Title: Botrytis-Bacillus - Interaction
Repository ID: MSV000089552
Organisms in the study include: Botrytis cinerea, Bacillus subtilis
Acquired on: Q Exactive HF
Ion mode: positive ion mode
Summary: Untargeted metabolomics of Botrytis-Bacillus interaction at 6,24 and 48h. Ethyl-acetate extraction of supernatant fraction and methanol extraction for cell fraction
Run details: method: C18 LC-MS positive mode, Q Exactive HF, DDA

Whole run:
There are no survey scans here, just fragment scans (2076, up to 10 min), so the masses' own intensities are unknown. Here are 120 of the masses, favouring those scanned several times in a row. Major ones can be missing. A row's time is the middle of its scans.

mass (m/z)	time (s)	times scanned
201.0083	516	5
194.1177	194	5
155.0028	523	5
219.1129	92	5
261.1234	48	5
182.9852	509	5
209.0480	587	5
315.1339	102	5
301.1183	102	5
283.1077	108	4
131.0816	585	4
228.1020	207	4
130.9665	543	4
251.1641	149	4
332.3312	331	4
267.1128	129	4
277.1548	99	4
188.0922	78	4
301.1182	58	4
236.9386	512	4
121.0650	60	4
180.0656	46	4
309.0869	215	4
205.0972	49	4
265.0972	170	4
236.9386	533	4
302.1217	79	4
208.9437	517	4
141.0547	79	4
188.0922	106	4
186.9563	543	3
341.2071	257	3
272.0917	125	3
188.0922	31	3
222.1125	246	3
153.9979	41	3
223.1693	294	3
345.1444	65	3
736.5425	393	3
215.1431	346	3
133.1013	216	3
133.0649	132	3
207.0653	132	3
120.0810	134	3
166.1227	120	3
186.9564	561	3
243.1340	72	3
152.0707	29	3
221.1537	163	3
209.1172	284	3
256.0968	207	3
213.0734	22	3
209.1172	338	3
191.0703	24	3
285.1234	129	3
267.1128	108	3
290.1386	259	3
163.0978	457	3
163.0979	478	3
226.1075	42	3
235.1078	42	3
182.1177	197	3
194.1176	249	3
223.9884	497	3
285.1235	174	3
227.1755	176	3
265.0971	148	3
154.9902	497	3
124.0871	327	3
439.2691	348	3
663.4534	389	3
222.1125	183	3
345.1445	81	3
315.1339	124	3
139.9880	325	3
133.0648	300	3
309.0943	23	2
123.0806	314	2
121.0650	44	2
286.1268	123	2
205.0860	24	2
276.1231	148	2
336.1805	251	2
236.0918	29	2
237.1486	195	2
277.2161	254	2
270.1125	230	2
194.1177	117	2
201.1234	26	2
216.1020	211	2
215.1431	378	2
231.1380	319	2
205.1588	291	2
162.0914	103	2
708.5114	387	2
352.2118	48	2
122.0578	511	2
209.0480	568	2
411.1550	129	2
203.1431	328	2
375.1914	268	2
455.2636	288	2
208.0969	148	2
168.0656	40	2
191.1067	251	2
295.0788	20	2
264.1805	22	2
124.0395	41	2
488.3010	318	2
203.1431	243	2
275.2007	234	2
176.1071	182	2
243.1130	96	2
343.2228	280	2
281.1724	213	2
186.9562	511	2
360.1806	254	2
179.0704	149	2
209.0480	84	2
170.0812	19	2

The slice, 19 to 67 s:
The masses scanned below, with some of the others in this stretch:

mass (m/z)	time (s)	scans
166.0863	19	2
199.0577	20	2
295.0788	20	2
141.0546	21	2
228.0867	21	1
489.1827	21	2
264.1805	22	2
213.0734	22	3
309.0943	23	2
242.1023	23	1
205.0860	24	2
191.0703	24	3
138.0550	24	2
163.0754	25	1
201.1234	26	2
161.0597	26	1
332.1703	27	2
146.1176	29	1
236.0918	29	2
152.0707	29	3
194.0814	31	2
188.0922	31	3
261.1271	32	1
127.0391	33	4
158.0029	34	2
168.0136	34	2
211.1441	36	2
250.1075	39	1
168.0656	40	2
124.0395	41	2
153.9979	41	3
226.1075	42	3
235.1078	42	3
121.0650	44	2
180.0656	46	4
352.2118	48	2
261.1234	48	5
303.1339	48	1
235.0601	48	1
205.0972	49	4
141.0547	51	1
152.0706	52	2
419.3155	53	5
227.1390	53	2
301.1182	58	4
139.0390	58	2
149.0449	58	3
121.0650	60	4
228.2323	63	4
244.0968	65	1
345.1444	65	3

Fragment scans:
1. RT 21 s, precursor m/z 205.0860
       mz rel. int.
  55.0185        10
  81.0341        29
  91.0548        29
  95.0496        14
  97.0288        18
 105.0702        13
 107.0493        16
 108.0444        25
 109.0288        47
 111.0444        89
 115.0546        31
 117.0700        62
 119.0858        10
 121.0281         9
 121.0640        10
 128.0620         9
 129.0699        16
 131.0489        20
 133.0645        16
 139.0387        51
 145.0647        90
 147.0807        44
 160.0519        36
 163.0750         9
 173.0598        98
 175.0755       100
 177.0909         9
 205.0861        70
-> The ion is C12H13O3+.
Fragment ions: m/z 205.0861 precursor; m/z 177.0909 C11H13O2+ (CO lost); m/z 175.0755 C11H11O2+ (CH2O lost); m/z 173.0598 C11H9O2+ (CH4O lost); m/z 163.0750 C10H11O2+ (C2H2O lost); m/z 160.0519 C10H8O2+•; m/z 147.0807 C10H11O+ (C2H2O2 lost); m/z 145.0647 C10H9O+ (C2H4O2 lost); m/z 139.0387 C7H7O3+ (C5H6 lost); m/z 133.0645 C9H9O+ (C3H4O2 lost); m/z 131.0489 C9H7O+ (C3H6O2 lost); m/z 129.0699 C10H9+ (C2H4O3 lost); m/z 121.0281 C7H5O2+ (C5H8O lost); m/z 119.0858 C9H11+ (C3H2O3 lost); m/z 117.0700 C9H9+ (C3H4O3 lost); m/z 115.0546 C9H7+ (C3H6O3 lost); m/z 111.0444 C6H7O2+ (C6H6O lost); m/z 109.0288 C6H5O2+ (C6H8O lost); m/z 107.0493 C7H7O+ (C5H6O2 lost); m/z 105.0702 C8H9+; m/z 97.0288 C5H5O2+; m/z 95.0496 C6H7O+; m/z 91.0548 C7H7+; m/z 81.0341 C5H5O+; m/z 55.0185 C3H3O+

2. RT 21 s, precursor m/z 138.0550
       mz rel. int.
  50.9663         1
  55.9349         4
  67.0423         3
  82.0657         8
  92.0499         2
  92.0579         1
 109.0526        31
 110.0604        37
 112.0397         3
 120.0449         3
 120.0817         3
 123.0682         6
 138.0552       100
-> The ion is C7H8NO2+.
Fragment ions: m/z 138.0552 precursor; m/z 120.0449 C7H6NO+ (H2O lost); m/z 112.0397 C5H6NO2+ (C2H2 lost); m/z 110.0604 C6H8NO+ (CO lost); m/z 109.0526 C6H7NO+•; m/z 92.0499 C6H6N+ (CH2O2 lost); m/z 82.0657 C5H8N+ (C2O2 lost)

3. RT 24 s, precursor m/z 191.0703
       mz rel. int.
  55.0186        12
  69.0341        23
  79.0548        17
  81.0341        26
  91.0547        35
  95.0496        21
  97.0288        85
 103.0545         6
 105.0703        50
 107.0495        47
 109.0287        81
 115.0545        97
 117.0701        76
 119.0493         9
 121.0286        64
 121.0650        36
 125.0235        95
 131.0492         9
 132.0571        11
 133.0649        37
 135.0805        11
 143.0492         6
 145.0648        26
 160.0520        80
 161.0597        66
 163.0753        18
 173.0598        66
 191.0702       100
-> The ion is C11H11O3+.
Fragment ions: m/z 191.0702 precursor; m/z 173.0598 C11H9O2+ (H2O lost); m/z 163.0753 C10H11O2+ (CO lost); m/z 161.0597 C10H9O2+ (CH2O lost); m/z 160.0520 C10H8O2+•; m/z 145.0648 C10H9O+ (CH2O2 lost); m/z 143.0492 C10H7O+ (CH4O2 lost); m/z 135.0805 C9H11O+ (C2O2 lost); m/z 133.0649 C9H9O+ (C2H2O2 lost); m/z 132.0571 C9H8O+•; m/z 131.0492 C9H7O+ (C2H4O2 lost); m/z 125.0235 C6H5O3+ (C5H6 lost); m/z 121.0650 C8H9O+ (C3H2O2 lost); m/z 121.0286 C7H5O2+ (C4H6O lost); m/z 119.0493 C8H7O+ (C3H4O2 lost); m/z 117.0701 C9H9+ (C2H2O3 lost); m/z 115.0545 C9H7+ (C2H4O3 lost); m/z 109.0287 C6H5O2+ (C5H6O lost); m/z 107.0495 C7H7O+ (C4H4O2 lost); m/z 105.0703 C8H9+ (C3H2O3 lost); m/z 103.0545 C8H7+ (C3H4O3 lost); m/z 97.0288 C5H5O2+ (C6H6O lost); m/z 95.0496 C6H7O+ (C5H4O2 lost); m/z 91.0547 C7H7+; m/z 81.0341 C5H5O+; m/z 79.0548 C6H7+; m/z 69.0341 C4H5O+; m/z 55.0186 C3H3O+

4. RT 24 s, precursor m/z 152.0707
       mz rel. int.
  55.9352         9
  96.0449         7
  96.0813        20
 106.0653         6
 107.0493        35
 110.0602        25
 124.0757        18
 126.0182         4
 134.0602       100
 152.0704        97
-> The ion is C8H10NO2+.
Fragment ions: m/z 152.0704 precursor; m/z 134.0602 C8H8NO+ (H2O lost); m/z 124.0757 C7H10NO+ (CO lost); m/z 110.0602 C6H8NO+ (C2H2O lost); m/z 107.0493 C7H7O+ (CH3NO lost); m/z 106.0653 C7H8N+ (CH2O2 lost); m/z 96.0813 C6H10N+ (C2O2 lost); m/z 96.0449 C5H6NO+ (C3H4O lost)

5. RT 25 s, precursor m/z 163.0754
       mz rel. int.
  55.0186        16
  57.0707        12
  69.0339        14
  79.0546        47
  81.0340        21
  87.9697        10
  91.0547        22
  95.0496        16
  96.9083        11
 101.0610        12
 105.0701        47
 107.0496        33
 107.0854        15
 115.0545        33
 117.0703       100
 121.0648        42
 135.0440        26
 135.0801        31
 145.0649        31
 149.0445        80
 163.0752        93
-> The ion is C10H11O2+. Class: Fatty Acyls. Possibly formed in the source.
Fragment ions: m/z 163.0752 precursor; m/z 145.0649 C10H9O+ (H2O lost); m/z 135.0801 C9H11O+ (CO lost); m/z 135.0440 C8H7O2+ (C2H4 lost); m/z 121.0648 C8H9O+ (C2H2O lost); m/z 117.0703 C9H9+ (CH2O2 lost); m/z 115.0545 C9H7+ (CH4O2 lost); m/z 107.0854 C8H11+ (C2O2 lost); m/z 107.0496 C7H7O+ (C3H4O lost); m/z 105.0701 C8H9+ (C2H2O2 lost); m/z 95.0496 C6H7O+ (C4H4O lost); m/z 91.0547 C7H7+ (C3H4O2 lost); m/z 81.0340 C5H5O+ (C5H6O lost); m/z 79.0546 C6H7+ (C4H4O2 lost); m/z 69.0339 C4H5O+ (C6H6O lost); m/z 55.0186 C3H3O+

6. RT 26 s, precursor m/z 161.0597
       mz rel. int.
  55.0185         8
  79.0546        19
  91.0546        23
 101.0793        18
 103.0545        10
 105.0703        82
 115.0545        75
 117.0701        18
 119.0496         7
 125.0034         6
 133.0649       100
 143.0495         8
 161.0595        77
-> The ion is C10H9O2+.
Fragment ions: m/z 161.0595 precursor; m/z 143.0495 C10H7O+ (H2O lost); m/z 133.0649 C9H9O+ (CO lost); m/z 119.0496 C8H7O+ (C2H2O lost); m/z 117.0701 C9H9+ (CO2 lost); m/z 115.0545 C9H7+ (CH2O2 lost); m/z 105.0703 C8H9+ (C2O2 lost); m/z 103.0545 C8H7+ (C2H2O2 lost); m/z 91.0546 C7H7+ (C3H2O2 lost); m/z 79.0546 C6H7+ (C4H2O2 lost); m/z 55.0185 C3H3O+

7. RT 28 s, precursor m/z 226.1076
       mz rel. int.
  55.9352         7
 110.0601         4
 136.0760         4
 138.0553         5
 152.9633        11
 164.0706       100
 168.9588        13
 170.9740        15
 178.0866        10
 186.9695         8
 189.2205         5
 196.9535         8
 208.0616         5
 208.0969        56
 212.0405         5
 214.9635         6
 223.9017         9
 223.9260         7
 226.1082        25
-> C11H16NO4+; most likely C11H15NO4 as [M+H]+. No structure assigned.
Fragment ions: m/z 226.1082 precursor; m/z 208.0969 C11H14NO3+ (H2O lost); m/z 178.0866 C10H12NO2+ (CH4O2 lost); m/z 164.0706 C9H10NO2+ (C2H6O2 lost); m/z 138.0553 C7H8NO2+ (C4H8O2 lost); m/z 136.0760 C8H10NO+ (C3H6O3 lost); m/z 110.0601 C6H8NO+

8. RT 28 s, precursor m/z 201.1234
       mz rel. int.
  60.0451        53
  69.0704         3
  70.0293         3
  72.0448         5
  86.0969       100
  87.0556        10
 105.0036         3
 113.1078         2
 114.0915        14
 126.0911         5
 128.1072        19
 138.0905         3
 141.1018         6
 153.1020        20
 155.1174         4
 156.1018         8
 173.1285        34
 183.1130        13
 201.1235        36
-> C9H17N2O3+; most likely C9H16N2O3 as [M+H]+. No structure assigned. Class: Carboxylic acids and derivatives.
Fragment ions: m/z 201.1235 precursor; m/z 183.1130 C9H15N2O2+ (H2O lost); m/z 173.1285 C8H17N2O2+ (CO lost); m/z 156.1018 C8H14NO2+ (CH3NO lost); m/z 155.1174 C8H15N2O+ (CH2O2 lost); m/z 153.1020 C8H13N2O+ (CH4O2 lost); m/z 141.1018 C7H13N2O+ (C2H4O2 lost); m/z 128.1072 C7H14NO+ (C2H3NO2 lost); m/z 126.0911 C7H12NO+ (C2H5NO2 lost); m/z 114.0915 C6H12NO+ (C3H5NO2 lost); m/z 87.0556 C3H7N2O+; m/z 86.0969 C5H12N+; m/z 72.0448 C3H6NO+; m/z 60.0451 C2H6NO+

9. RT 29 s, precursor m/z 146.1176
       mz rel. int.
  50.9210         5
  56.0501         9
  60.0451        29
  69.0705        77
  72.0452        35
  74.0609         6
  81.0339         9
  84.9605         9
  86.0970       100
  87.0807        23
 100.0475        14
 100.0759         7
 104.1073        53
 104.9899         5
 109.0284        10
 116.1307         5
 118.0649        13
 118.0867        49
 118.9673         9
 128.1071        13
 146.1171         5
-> The ion is C7H16NO2+.
Fragment ions: m/z 146.1171 precursor; m/z 128.1071 C7H14NO+ (H2O lost); m/z 118.0867 C5H12NO2+ (C2H4 lost); m/z 104.1073 C5H14NO+ (C2H2O lost); m/z 100.0759 C5H10NO+ (C2H6O lost); m/z 87.0807 C5H11O+ (C2H5NO lost); m/z 86.0970 C5H12N+ (C2H4O2 lost); m/z 74.0609 C3H8NO+ (C4H8O lost); m/z 72.0452 C3H6NO+ (C4H10O lost); m/z 69.0705 C5H9+ (C2H7NO2 lost); m/z 60.0451 C2H6NO+ (C5H10O lost); m/z 56.0501 C3H6N+ (C4H10O2 lost)

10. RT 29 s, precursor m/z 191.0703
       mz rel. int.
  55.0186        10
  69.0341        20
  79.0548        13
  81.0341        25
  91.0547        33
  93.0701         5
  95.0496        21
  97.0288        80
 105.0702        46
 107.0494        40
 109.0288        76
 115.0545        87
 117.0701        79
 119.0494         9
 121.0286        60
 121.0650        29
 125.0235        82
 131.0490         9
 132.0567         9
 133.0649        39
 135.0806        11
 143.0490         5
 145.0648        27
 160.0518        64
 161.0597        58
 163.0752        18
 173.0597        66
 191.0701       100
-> The ion is C11H11O3+.
Fragment ions: m/z 191.0701 precursor; m/z 173.0597 C11H9O2+ (H2O lost); m/z 163.0752 C10H11O2+ (CO lost); m/z 161.0597 C10H9O2+ (CH2O lost); m/z 160.0518 C10H8O2+•; m/z 145.0648 C10H9O+ (CH2O2 lost); m/z 143.0490 C10H7O+ (CH4O2 lost); m/z 135.0806 C9H11O+ (C2O2 lost); m/z 133.0649 C9H9O+ (C2H2O2 lost); m/z 132.0567 C9H8O+•; m/z 131.0490 C9H7O+ (C2H4O2 lost); m/z 125.0235 C6H5O3+ (C5H6 lost); m/z 121.0650 C8H9O+ (C3H2O2 lost); m/z 121.0286 C7H5O2+ (C4H6O lost); m/z 119.0494 C8H7O+ (C3H4O2 lost); m/z 117.0701 C9H9+ (C2H2O3 lost); m/z 115.0545 C9H7+ (C2H4O3 lost); m/z 109.0288 C6H5O2+ (C5H6O lost); m/z 107.0494 C7H7O+ (C4H4O2 lost); m/z 105.0702 C8H9+ (C3H2O3 lost); m/z 97.0288 C5H5O2+ (C6H6O lost); m/z 95.0496 C6H7O+ (C5H4O2 lost); m/z 93.0701 C7H9+ (C4H2O3 lost); m/z 91.0547 C7H7+; m/z 81.0341 C5H5O+; m/z 79.0548 C6H7+; m/z 69.0341 C4H5O+; m/z 55.0186 C3H3O+

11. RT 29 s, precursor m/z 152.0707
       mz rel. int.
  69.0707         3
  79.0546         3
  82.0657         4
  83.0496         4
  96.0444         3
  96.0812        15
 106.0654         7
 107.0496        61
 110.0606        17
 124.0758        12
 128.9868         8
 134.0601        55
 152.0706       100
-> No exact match. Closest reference: 3,4-dihydroxyphenylglycol, OCC(O)c1ccc(O)c(O)c1 ([M+H-H2O]+ 153.0546), shifted by -0.9840 (+HN -O). (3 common, 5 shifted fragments) Ion formula C8H10NO2+. The formula is firmer than the structure.
Fragment ions: m/z 152.0706 precursor; m/z 134.0601 C8H8NO+ (H2O lost); m/z 124.0758 C7H10NO+ (CO lost); m/z 110.0606 C6H8NO+ (C2H2O lost); m/z 107.0496 C7H7O+ (CH3NO lost); m/z 106.0654 C7H8N+ (CH2O2 lost); m/z 96.0812 C6H10N+ (C2O2 lost); m/z 83.0496 C5H7O+ (C3H3NO lost); m/z 82.0657 C5H8N+ (C3H2O2 lost); m/z 79.0546 C6H7+ (C2H3NO2 lost); m/z 69.0707 C5H9+ (C3HNO2 lost)

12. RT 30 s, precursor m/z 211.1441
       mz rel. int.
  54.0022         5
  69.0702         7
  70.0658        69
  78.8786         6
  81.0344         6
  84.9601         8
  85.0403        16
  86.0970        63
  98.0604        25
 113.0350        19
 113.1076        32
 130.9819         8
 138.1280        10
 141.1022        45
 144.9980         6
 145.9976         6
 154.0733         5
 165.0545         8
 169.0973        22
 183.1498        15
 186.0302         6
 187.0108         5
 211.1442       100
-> C11H19N2O2+; most likely C11H18N2O2 as [M+H]+. No structure assigned. Class: Carboxylic acids and derivatives.
Structure candidates for C11H18N2O2 [M+H]+, most likely first: Cyclo(proline-leucine), CC(C)CC1NC(=O)C2CCCN2C1=O: 22%; not listed: 78%
Fragment ions: m/z 211.1442 precursor; m/z 183.1498 C10H19N2O+ (CO lost); m/z 169.0973 C8H13N2O2+ (C3H6 lost); m/z 141.1022 C7H13N2O+ (C4H6O lost); m/z 138.1280 C9H16N+ (C2H3NO2 lost); m/z 113.1076 C6H13N2+ (C5H6O2 lost); m/z 113.0350 C4H5N2O2+ (C7H14 lost); m/z 98.0604 C5H8NO+; m/z 86.0970 C5H12N+; m/z 85.0403 C3H5N2O+; m/z 81.0344 C5H5O+; m/z 70.0658 C4H8N+; m/z 69.0702 C5H9+

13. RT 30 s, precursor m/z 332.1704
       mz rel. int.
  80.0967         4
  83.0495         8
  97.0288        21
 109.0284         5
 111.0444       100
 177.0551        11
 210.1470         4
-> Ion formula probably C15H26NO7+.
Fragment ions: m/z 177.0551 C10H9O3+; m/z 111.0444 C6H7O2+; m/z 109.0284 C6H5O2+; m/z 97.0288 C5H5O2+; m/z 83.0495 C5H7O+

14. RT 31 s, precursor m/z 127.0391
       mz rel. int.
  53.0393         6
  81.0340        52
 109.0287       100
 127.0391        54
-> The ion is C6H7O3+.
Fragment ions: m/z 127.0391 precursor; m/z 109.0287 C6H5O2+ (H2O lost); m/z 81.0340 C5H5O+ (CH2O2 lost); m/z 53.0393 C4H5+ (C2H2O3 lost)

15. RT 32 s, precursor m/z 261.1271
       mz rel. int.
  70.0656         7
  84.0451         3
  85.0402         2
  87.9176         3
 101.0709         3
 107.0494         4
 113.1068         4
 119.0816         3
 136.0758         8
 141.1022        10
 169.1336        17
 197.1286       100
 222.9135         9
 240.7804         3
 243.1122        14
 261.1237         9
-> C11H21N2O3S+; most likely C11H20N2O3S as [M+H]+. No structure assigned. Class: Carboxylic acids and derivatives.
Fragment ions: m/z 197.1286 C10H17N2O2+ (CH4OS lost); m/z 169.1336 C9H17N2O+ (C2H4O2S lost); m/z 141.1022 C7H13N2O+; m/z 136.0758 C8H10NO+; m/z 107.0494 C7H7O+; m/z 70.0656 C4H8N+

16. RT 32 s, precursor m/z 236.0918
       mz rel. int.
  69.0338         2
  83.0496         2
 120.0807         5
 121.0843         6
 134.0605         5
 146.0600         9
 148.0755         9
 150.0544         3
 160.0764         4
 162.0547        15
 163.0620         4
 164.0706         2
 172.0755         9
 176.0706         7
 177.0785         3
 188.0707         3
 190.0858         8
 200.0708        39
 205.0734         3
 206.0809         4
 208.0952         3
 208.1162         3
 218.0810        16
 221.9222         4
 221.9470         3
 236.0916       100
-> The ion is C12H14NO4+.
Fragment ions: m/z 236.0916 precursor; m/z 218.0810 C12H12NO3+ (H2O lost); m/z 206.0809 C11H12NO3+ (CH2O lost); m/z 200.0708 C12H10NO2+ (2 H2O lost); m/z 190.0858 C11H12NO2+ (CH2O2 lost); m/z 188.0707 C11H10NO2+ (CH4O2 lost); m/z 176.0706 C10H10NO2+ (C2H4O2 lost); m/z 172.0755 C11H10NO+ (CH2O2 + H2O lost); m/z 164.0706 C9H10NO2+ (C3H4O2 lost); m/z 162.0547 C9H8NO2+ (C3H6O2 lost); m/z 160.0764 C10H10NO+ (C2H4O3 lost); m/z 150.0544 C8H8NO2+ (C4H6O2 lost); m/z 148.0755 C9H10NO+ (C3H4O3 lost); m/z 146.0600 C9H8NO+ (C3H6O3 lost); m/z 134.0605 C8H8NO+; m/z 120.0807 C8H10N+; m/z 83.0496 C5H7O+; m/z 69.0338 C4H5O+

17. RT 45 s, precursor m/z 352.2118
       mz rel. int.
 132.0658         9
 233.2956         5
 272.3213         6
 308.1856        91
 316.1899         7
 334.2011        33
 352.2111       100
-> The ion is C19H30NO5+. Class: Prenol lipids.
Fragment ions: m/z 352.2111 precursor; m/z 334.2011 C19H28NO4+ (H2O lost); m/z 308.1856 C17H26NO4+ (C2H4O lost); m/z 132.0658 C5H10NO3+

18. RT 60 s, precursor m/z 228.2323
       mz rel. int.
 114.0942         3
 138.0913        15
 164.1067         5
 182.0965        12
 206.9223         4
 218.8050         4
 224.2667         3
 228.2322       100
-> Ion formula probably C14H30NO+. This scan alone may not settle the call.

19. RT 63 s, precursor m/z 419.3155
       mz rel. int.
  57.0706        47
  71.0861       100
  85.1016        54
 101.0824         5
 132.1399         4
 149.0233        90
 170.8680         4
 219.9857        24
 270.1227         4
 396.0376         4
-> C26H43O4+; most likely C26H42O4 as [M+H]+. No structure assigned. Class: Benzene and substituted derivatives.
Fragment ions: m/z 149.0233 C8H5O3+; m/z 85.1016 C6H13+; m/z 71.0861 C5H11+; m/z 57.0706 C4H9+

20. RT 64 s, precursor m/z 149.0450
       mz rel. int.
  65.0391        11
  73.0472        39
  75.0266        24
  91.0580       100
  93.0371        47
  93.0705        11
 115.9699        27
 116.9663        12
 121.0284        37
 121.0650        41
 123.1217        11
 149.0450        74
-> No annotation.

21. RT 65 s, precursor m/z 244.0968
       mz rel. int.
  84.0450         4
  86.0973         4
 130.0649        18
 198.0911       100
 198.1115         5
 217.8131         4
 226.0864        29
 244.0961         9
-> C14H14NO3+; most likely C14H13NO3 as [M+H]+. No structure assigned.
Structure candidates for C14H13NO3 [M+H]+, most likely first: O=C(Cc1c[nH]c2ccccc12)OCC#CCO (in silico): 14%; 6-(1H-indol-3-yl)-4,5-dioxohexanal, O=CCCC(=O)C(=O)Cc1c[nH]c2ccccc12: 6%; not listed: 80%
Fragment ions: m/z 244.0961 precursor; m/z 226.0864 C14H12NO2+ (H2O lost); m/z 198.0911 C13H12NO+ (CH2O2 lost); m/z 130.0649 C9H8N+; m/z 84.0450 C4H6NO+

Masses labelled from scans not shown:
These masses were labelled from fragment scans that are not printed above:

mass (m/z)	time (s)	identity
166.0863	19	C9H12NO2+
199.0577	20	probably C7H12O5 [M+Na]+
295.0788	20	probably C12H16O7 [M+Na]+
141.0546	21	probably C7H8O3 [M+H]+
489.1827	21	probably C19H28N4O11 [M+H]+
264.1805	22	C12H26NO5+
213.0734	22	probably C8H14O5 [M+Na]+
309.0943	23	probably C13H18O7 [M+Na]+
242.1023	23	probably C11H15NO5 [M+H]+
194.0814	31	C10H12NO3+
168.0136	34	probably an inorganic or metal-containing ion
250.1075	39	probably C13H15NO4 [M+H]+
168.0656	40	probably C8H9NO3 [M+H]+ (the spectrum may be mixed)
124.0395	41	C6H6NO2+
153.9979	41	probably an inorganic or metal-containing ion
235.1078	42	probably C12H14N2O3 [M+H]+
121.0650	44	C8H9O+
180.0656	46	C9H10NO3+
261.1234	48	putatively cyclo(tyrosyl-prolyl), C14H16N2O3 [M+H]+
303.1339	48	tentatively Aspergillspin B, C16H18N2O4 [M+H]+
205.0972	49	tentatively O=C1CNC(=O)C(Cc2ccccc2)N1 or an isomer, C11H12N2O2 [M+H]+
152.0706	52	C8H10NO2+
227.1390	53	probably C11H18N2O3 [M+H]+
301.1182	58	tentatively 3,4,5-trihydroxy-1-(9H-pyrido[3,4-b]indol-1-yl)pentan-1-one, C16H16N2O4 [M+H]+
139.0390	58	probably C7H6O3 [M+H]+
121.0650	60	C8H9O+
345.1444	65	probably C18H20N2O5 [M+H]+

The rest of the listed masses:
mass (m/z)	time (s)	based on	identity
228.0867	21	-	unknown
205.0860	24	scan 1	C12H13O3+
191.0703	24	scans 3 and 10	C11H11O3+
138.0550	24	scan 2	C7H8NO2+
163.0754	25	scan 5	C10H11O2+
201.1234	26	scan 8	probably C9H16N2O3 [M+H]+
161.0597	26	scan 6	C10H9O2+
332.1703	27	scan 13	tentatively C15H26NO7+
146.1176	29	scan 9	C7H16NO2+
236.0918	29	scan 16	C12H14NO4+
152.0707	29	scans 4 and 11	C8H10NO2+
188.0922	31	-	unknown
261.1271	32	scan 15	probably C11H20N2O3S [M+H]+
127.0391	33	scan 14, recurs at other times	C6H7O3+ (perhaps background, or a peak's tail)
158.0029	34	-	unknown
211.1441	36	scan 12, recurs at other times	probably C11H18N2O2 [M+H]+ (perhaps background, or a peak's tail)
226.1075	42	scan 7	probably C11H15NO4 [M+H]+
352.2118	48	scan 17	C19H30NO5+
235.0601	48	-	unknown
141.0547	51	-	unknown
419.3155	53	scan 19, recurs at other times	probably C26H42O4 [M+H]+ (perhaps background, or a peak's tail)
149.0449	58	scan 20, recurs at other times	unknown (perhaps background, or a peak's tail)
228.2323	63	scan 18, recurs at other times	tentatively C14H30NO+ (perhaps background, or a peak's tail)
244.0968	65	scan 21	probably C14H13NO3 [M+H]+